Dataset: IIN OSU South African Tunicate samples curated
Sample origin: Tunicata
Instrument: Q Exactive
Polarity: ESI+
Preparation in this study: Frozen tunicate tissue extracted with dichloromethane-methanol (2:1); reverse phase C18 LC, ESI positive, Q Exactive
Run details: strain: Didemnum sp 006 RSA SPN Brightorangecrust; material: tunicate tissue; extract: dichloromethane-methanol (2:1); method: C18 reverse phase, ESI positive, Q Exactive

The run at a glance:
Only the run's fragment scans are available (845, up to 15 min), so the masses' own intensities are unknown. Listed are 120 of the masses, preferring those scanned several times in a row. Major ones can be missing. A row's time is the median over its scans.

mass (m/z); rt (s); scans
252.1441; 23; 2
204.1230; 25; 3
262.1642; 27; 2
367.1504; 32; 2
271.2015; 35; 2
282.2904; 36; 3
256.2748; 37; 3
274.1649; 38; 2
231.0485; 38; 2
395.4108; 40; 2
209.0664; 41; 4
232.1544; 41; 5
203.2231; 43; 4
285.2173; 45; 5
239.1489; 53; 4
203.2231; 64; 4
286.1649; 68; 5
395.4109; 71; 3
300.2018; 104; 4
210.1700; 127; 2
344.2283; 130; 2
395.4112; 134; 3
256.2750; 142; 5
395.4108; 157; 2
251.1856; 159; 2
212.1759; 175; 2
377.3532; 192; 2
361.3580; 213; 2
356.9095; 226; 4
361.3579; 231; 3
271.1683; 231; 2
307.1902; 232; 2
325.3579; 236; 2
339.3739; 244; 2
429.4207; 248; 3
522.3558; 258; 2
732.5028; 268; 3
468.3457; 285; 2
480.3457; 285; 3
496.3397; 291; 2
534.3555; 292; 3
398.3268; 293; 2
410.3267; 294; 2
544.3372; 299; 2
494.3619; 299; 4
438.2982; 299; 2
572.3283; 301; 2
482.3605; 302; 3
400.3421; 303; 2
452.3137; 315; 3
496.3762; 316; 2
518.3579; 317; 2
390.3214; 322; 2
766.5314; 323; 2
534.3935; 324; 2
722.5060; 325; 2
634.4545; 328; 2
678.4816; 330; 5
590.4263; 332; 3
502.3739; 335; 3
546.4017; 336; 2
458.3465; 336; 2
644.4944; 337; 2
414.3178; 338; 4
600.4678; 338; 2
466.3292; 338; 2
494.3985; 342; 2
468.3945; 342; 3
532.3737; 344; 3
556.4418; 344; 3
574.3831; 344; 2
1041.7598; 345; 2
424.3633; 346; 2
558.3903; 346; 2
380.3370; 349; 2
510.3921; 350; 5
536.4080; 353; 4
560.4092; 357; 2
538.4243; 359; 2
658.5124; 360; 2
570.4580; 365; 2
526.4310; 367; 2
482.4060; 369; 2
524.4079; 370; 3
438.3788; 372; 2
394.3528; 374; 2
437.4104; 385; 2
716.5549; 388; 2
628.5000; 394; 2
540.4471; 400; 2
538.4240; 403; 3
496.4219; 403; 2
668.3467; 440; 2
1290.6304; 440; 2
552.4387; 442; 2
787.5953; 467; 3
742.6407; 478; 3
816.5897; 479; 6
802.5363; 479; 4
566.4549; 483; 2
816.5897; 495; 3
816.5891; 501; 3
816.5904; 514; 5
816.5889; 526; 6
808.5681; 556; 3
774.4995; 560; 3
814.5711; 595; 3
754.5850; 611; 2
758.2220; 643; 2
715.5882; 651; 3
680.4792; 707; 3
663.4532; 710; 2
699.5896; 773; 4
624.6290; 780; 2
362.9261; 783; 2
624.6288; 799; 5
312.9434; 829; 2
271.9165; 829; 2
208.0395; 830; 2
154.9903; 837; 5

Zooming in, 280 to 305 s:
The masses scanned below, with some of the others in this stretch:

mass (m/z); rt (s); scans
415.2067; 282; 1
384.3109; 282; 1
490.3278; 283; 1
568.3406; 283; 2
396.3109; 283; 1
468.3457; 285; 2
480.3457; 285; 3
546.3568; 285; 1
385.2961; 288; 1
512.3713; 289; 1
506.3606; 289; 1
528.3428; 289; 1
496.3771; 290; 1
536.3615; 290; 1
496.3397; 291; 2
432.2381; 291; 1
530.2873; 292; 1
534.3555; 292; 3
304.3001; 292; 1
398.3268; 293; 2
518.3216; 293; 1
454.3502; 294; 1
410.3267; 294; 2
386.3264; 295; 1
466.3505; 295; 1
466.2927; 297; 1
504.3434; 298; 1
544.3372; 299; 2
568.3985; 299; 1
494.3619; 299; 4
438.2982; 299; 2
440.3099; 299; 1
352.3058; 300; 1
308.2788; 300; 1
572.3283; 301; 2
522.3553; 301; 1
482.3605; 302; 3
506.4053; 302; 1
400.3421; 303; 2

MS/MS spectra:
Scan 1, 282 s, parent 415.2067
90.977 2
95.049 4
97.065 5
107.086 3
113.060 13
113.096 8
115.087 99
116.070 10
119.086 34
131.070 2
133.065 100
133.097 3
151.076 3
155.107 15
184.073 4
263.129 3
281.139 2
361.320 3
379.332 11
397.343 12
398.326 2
Candidate ion formulas, none certain: C19H31N2O8+ 0.13. Low-mass fragments fit 155.107 C9H15O2+, 119.086 C9H11+, 116.070 C5H10NO2+, 115.087 C5H11N2O+, 113.096 C7H13O+, 113.060 C6H9O2+, 97.065 C6H9O+.

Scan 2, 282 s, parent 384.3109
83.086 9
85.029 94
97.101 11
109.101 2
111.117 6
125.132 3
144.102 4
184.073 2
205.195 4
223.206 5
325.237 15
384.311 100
acylcarnitine; CAR 15:1; C22H41NO4; [M+H]+.
Fragment ions: 83.086 C6H11+; 85.029 C4H5O2+; 97.101 C7H13+; 111.117 C8H15+; 205.195 C15H25+; 223.206 C15H27O+; 325.237 C19H33O4+ (C3H9N lost); 384.311 C22H42NO4+ precursor

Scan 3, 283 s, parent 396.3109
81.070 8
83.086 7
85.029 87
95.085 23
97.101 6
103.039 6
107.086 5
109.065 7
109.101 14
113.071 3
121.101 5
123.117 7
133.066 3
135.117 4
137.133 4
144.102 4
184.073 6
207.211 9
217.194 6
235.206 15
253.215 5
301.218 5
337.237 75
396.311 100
[M+H]+ of CAR 16:2, C23H41NO4 (rule-based lipid annotation).
Fragment ions: 81.070 C6H9+; 83.086 C6H11+; 85.029 C4H5O2+; 95.085 C7H11+; 97.101 C7H13+; 103.039 C4H7O3+; 107.086 C8H11+; 109.065 C7H9O+; 109.101 C8H13+; 121.101 C9H13+; 123.117 C9H15+; 135.117 C10H15+; 137.133 C10H17+; 144.102 C7H14NO2+; 207.211 C15H27+; 217.194 C16H25+; 235.206 C16H27O+; 301.218 C20H29O2+; 337.237 C20H33O4+ (C3H9N lost); 396.311 C23H42NO4+ precursor

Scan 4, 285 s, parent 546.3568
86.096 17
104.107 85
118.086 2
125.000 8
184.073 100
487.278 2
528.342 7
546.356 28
Tentatively the lipid LPC 20:3 (C28H52NO7P, [M+H]+).
Fragment ions: 86.096 C5H12N+; 104.107 C5H14NO+; 125.000 C2H6O4P+; 184.073 C5H15NO4P+; 546.356 C28H53NO7P+ precursor

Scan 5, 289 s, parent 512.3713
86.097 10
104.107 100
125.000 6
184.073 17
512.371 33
Composition C25H55NO7P+; not identified further. Class: Glycerophospholipids.
Fragment ions: 86.097 C5H12N+; 104.107 C5H14NO+; 125.000 C2H6O4P+; 184.073 C5H15NO4P+; 512.371 C25H55NO7P+ precursor

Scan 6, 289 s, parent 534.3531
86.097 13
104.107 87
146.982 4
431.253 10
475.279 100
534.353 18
Likely formula C25H54NO7P ([M+Na]+, ion C25H54NNaO7P+). Class: Glycerophospholipids.
Fragment ions: 86.097 C5H12N+; 104.107 C5H14NO+; 431.253 C20H41NaO6P+; 475.279 C22H45NaO7P+ (C3H9N lost); 534.353 C25H54NNaO7P+ precursor

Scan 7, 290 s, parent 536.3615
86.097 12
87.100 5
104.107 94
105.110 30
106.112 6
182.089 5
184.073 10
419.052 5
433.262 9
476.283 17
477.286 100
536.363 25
Low-mass fragments fit 104.107 C5H14NO+, 86.097 C5H12N+.

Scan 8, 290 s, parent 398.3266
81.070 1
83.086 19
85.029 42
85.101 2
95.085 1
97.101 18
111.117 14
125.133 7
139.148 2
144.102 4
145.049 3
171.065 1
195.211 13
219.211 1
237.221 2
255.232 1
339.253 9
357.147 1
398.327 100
Level 3: CAR 16:1 | C23H43NO4 | [M+H]+. Double-bond position and branching are not determined.
Fragment ions: 83.086 C6H11+; 85.029 C4H5O2+; 85.101 C6H13+; 97.101 C7H13+; 111.117 C8H15+; 125.133 C9H17+; 139.148 C10H19+; 144.102 C7H14NO2+; 145.049 C6H9O4+; 195.211 C14H27+; 237.221 C16H29O+; 339.253 C20H35O4+ (C3H9N lost); 398.327 C23H44NO4+ precursor

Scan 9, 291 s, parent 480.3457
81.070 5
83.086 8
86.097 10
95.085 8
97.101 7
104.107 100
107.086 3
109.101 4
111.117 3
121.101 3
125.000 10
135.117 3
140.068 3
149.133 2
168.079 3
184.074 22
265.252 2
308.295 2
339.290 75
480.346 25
Level 3: C24H50NO6P | [M+H]+ | LPC O-16:1 or isomer. The chain is known only by its carbons and double bonds. Class: ether lysophosphatidylcholine.
Fragment ions: 86.097 C5H12N+; 104.107 C5H14NO+; 109.101 C8H13+; 125.000 C2H6O4P+; 135.117 C10H15+; 184.074 C5H15NO4P+; 308.295 C20H38NO+; 339.290 C21H39O3+; 480.346 C24H51NO6P+ precursor

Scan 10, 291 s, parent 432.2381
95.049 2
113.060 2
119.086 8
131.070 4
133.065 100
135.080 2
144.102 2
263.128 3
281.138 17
Composition C24H34NO6+; not identified further. Class: Benzene and substituted derivatives.
Fragment ions: 119.086 C9H11+; 131.070 C6H11O3+; 133.065 C9H9O+; 281.138 C15H21O5+

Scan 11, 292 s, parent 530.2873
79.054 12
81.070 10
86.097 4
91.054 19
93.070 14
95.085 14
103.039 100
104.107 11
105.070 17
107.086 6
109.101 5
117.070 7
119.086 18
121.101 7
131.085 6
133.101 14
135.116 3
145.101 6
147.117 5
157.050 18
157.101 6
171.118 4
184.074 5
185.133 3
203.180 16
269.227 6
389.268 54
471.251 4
Composition C26H45NO8P+; not identified further. Class: Glycerophospholipids.
Fragment ions: 79.054 C6H7+; 81.070 C6H9+; 91.054 C7H7+; 93.070 C7H9+; 95.085 C7H11+; 103.039 C4H7O3+; 104.107 C5H14NO+; 105.070 C8H9+; 107.086 C8H11+; 109.101 C8H13+; 117.070 C9H9+; 119.086 C9H11+; 121.101 C9H13+; 131.085 C10H11+; 133.101 C10H13+; 145.101 C11H13+; 147.117 C11H15+; 157.050 C7H9O4+; 157.101 C12H13+; 184.074 C5H15NO4P+; 203.180 C15H23+; 269.227 C20H29+; 389.268 C24H37O4+

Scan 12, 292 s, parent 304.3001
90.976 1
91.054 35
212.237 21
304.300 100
[M]+ of C21H38N: Benzododecinium, CCCCCCCCCCCC[N+](C)(C)Cc1ccccc1, or an isomer much like it. Class: Benzene and substituted derivatives.
Fragment ions: 91.054 C7H7+; 212.237 C14H30N+ (C7H8 lost); 304.300 C21H38N+ precursor

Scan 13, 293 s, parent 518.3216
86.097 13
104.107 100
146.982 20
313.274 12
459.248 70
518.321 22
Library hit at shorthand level: LPC 16:0 | C24H50NO7P | [M+Na]+. Branching and the place of the chain on the backbone are not determined. Belongs to lysophosphatidylcholine.
Fragment ions: 86.097 C5H12N+; 104.107 C5H14NO+; 146.982 C2H5NaO4P+; 313.274 C19H37O3+; 459.248 C21H41NaO7P+ (C3H9N lost); 518.321 C24H50NNaO7P+ precursor

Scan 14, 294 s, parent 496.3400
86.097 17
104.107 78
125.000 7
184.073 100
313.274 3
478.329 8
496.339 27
Elutes with scan 13, and together they fit one molecule, C24H50NO7P, as [M+Na]+ there and [M+H]+ here. [M+H]+ of LPC 16:0, C24H50NO7P (rule-based lipid annotation). The spectrum gives chain length, not branching or attachment site.
Fragment ions: 86.097 C5H12N+; 104.107 C5H14NO+; 125.000 C2H6O4P+; 184.073 C5H15NO4P+; 478.329 C24H49NO6P+ (H2O lost); 496.339 C24H51NO7P+ precursor

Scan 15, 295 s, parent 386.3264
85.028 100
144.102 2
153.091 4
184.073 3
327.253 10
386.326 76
CAR 15:0, C22H43NO4, [M+H]+; acylcarnitine by its class-specific fragments. The spectrum gives chain length, not branching or attachment site.
Fragment ions: 85.028 C4H5O2+; 327.253 C19H35O4+ (C3H9N lost); 386.326 C22H44NO4+ precursor

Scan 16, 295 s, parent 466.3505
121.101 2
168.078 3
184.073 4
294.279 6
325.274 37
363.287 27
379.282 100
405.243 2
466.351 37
Candidate ion formulas, none certain: C25H49NNaO5+ 0.09.

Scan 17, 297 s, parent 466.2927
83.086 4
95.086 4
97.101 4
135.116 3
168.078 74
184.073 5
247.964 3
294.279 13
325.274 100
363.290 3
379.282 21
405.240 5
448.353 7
Composition C22H45NO7P+; not identified further. Class: Glycerophospholipids.
Fragment ions: 97.101 C7H13+; 168.078 C5H15NO3P+; 184.073 C5H15NO4P+; 294.279 C19H36NO+; 325.274 C20H37O3+; 405.240 C20H38O6P+ (C2H7NO lost)

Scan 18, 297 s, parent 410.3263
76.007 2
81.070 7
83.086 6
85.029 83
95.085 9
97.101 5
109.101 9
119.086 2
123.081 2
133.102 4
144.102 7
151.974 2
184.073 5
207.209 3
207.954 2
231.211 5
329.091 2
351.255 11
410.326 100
Level 3: CAR 17:2 | C24H43NO4 | [M+H]+.
Fragment ions: 81.070 C6H9+; 83.086 C6H11+; 85.029 C4H5O2+; 95.085 C7H11+; 97.101 C7H13+; 109.101 C8H13+; 133.102 C10H13+; 144.102 C7H14NO2+; 231.211 C17H27+; 351.255 C21H35O4+ (C3H9N lost); 410.326 C24H44NO4+ precursor

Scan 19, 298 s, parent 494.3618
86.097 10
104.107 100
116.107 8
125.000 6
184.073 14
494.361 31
[M+H]+ of LPC O-17:1, C25H52NO6P.
Fragment ions: 86.097 C5H12N+; 104.107 C5H14NO+; 116.107 C6H14NO+; 125.000 C2H6O4P+; 184.073 C5H15NO4P+; 494.361 C25H53NO6P+ precursor

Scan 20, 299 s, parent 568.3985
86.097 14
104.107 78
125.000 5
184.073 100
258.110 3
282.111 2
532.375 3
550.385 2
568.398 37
Tentatively the lipid LPC 20:0;O (C28H58NO8P, [M+H]+).
Fragment ions: 86.097 C5H12N+; 104.107 C5H14NO+; 125.000 C2H6O4P+; 184.073 C5H15NO4P+; 568.398 C28H59NO8P+ precursor

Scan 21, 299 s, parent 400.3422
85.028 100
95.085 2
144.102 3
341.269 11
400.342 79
acylcarnitine; CAR 16:0; C23H45NO4; [M+H]+. Branching and the place of the chain on the backbone are not determined.
Fragment ions: 85.028 C4H5O2+; 341.269 C20H37O4+ (C3H9N lost); 400.342 C23H46NO4+ precursor

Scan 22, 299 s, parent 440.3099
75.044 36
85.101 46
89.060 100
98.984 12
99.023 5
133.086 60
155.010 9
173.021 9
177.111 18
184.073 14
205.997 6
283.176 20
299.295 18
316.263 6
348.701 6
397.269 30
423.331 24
Low-mass fragments fit 133.086 C6H13O3+, 89.060 C4H9O2+, 85.101 C6H13+, 75.044 C3H7O2+.

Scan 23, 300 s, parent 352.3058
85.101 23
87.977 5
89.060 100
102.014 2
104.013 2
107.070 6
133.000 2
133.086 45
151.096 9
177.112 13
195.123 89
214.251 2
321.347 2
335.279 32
Likely formula C18H38O5 ([M+NH4]+, ion C18H42NO5+). Class: Organooxygen compounds.
Ranked candidates for C18H38O5 [M+NH4]+: 2-[2-[2-(2-decoxyethoxy)ethoxy]ethoxy]ethanol, CCCCCCCCCCOCCOCCOCCOCCO, p=0.37; 2-[2-[2-[2-(8-methylnonoxy)ethoxy]ethoxy]ethoxy]ethanol, CC(C)CCCCCCCOCCOCCOCCOCCO, p=0.05; none of these, p=0.58
Fragment ions: 85.101 C6H13+; 107.070 C4H11O3+; 151.096 C6H15O4+; 195.123 C8H19O5+; 335.279 C18H39O5+ (NH3 lost)

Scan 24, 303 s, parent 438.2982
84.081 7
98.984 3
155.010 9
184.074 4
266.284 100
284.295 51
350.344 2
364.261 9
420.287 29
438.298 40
Elutes with scan 21, and together they fit one molecule, C23H45NO4, as [M+H]+ there and [M+K]+ here. Going by this scan only: Lipid LPE O-16:1 (C21H44NO6P, [M+H]+), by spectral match. The chain is known only by its carbons and double bonds. (ether lysophosphatidylethanolamine).
Fragment ions: 84.081 C5H10N+; 98.984 H4O4P+; 155.010 C3H8O5P+; 266.284 C18H36N+; 284.295 C18H38NO+; 364.261 C18H39NO4P+ (C3H6O2 lost); 420.287 C21H43NO5P+ (H2O lost); 438.298 C21H45NO6P+ precursor

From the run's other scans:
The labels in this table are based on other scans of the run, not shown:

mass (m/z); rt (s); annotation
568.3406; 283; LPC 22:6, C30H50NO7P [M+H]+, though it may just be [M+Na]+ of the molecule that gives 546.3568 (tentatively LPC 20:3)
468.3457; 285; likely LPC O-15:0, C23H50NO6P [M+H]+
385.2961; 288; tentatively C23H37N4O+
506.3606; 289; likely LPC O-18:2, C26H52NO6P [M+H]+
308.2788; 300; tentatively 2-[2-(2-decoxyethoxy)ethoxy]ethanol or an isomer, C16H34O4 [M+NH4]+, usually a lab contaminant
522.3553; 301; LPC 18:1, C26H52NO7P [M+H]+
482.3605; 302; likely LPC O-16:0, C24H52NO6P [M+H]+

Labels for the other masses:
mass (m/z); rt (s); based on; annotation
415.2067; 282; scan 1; no label
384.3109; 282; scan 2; CAR 15:1, C22H41NO4 [M+H]+
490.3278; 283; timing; probably [M+Na]+ of the molecule that gives 468.3457 (likely LPC O-15:0)
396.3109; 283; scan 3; CAR 16:2, C23H41NO4 [M+H]+
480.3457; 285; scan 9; tentatively LPC O-16:1 or an isomer, C24H50NO6P [M+H]+
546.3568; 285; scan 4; tentatively LPC 20:3, C28H52NO7P [M+H]+
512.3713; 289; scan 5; C25H55NO7P+
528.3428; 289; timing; probably [M+Na]+ of the molecule that gives 506.3606 (likely LPC O-18:2)
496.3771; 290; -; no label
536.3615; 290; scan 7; no label
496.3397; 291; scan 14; LPC 16:0, C24H50NO7P [M+H]+
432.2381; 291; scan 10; C24H34NO6+
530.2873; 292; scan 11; C26H45NO8P+
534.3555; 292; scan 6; probably C25H54NO7P [M+Na]+
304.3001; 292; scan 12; Benzododecinium or an isomer, C21H38N [M]+, usually a lab contaminant
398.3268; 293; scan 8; CAR 16:1, C23H43NO4 [M+H]+
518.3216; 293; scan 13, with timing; probably [M+Na]+ of the molecule that gives 496.3397 (LPC 16:0)
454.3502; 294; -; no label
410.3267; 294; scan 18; CAR 17:2, C24H43NO4 [M+H]+
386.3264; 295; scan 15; CAR 15:0, C22H43NO4 [M+H]+
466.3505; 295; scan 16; no label
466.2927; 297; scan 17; C22H45NO7P+
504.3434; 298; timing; probably [M+Na]+ of the molecule that gives 482.3605 (likely LPC O-16:0)
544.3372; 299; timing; probably [M+Na]+ of the molecule that gives 522.3553 (LPC 18:1)
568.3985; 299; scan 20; tentatively LPC 20:0;O, C28H58NO8P [M+H]+
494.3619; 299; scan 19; LPC O-17:1, C25H52NO6P [M+H]+
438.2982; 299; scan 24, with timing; putatively LPE O-16:1, C21H44NO6P [M+H]+, though it may just be [M+K]+ of the molecule that gives 400.3421 (CAR 16:0)
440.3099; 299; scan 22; no label
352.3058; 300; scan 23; probably C18H38O5 [M+NH4]+
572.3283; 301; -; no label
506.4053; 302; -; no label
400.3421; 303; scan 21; CAR 16:0, C23H45NO4 [M+H]+

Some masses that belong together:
- At 285 s, 2 masses probably come from one molecule, likely LPC O-15:0 (C23H50NO6P): 468.3457 [M+H]+ and 490.3278 [M+Na]+.
- At 289 s, 2 masses probably come from one molecule, likely LPC O-18:2 (C26H52NO6P): 506.3606 [M+H]+ and 528.3428 [M+Na]+.
- At 291 s, 2 masses probably come from one molecule, LPC 16:0 (C24H50NO7P): 496.3397 [M+H]+ and 518.3216 [M+Na]+.
- At 301 s, 2 masses probably come from one molecule, LPC 18:1 (C26H52NO7P): 522.3553 [M+H]+ and 544.3372 [M+Na]+.
- At 302 s, 2 masses probably come from one molecule, likely LPC O-16:0 (C24H52NO6P): 482.3605 [M+H]+ and 504.3434 [M+Na]+.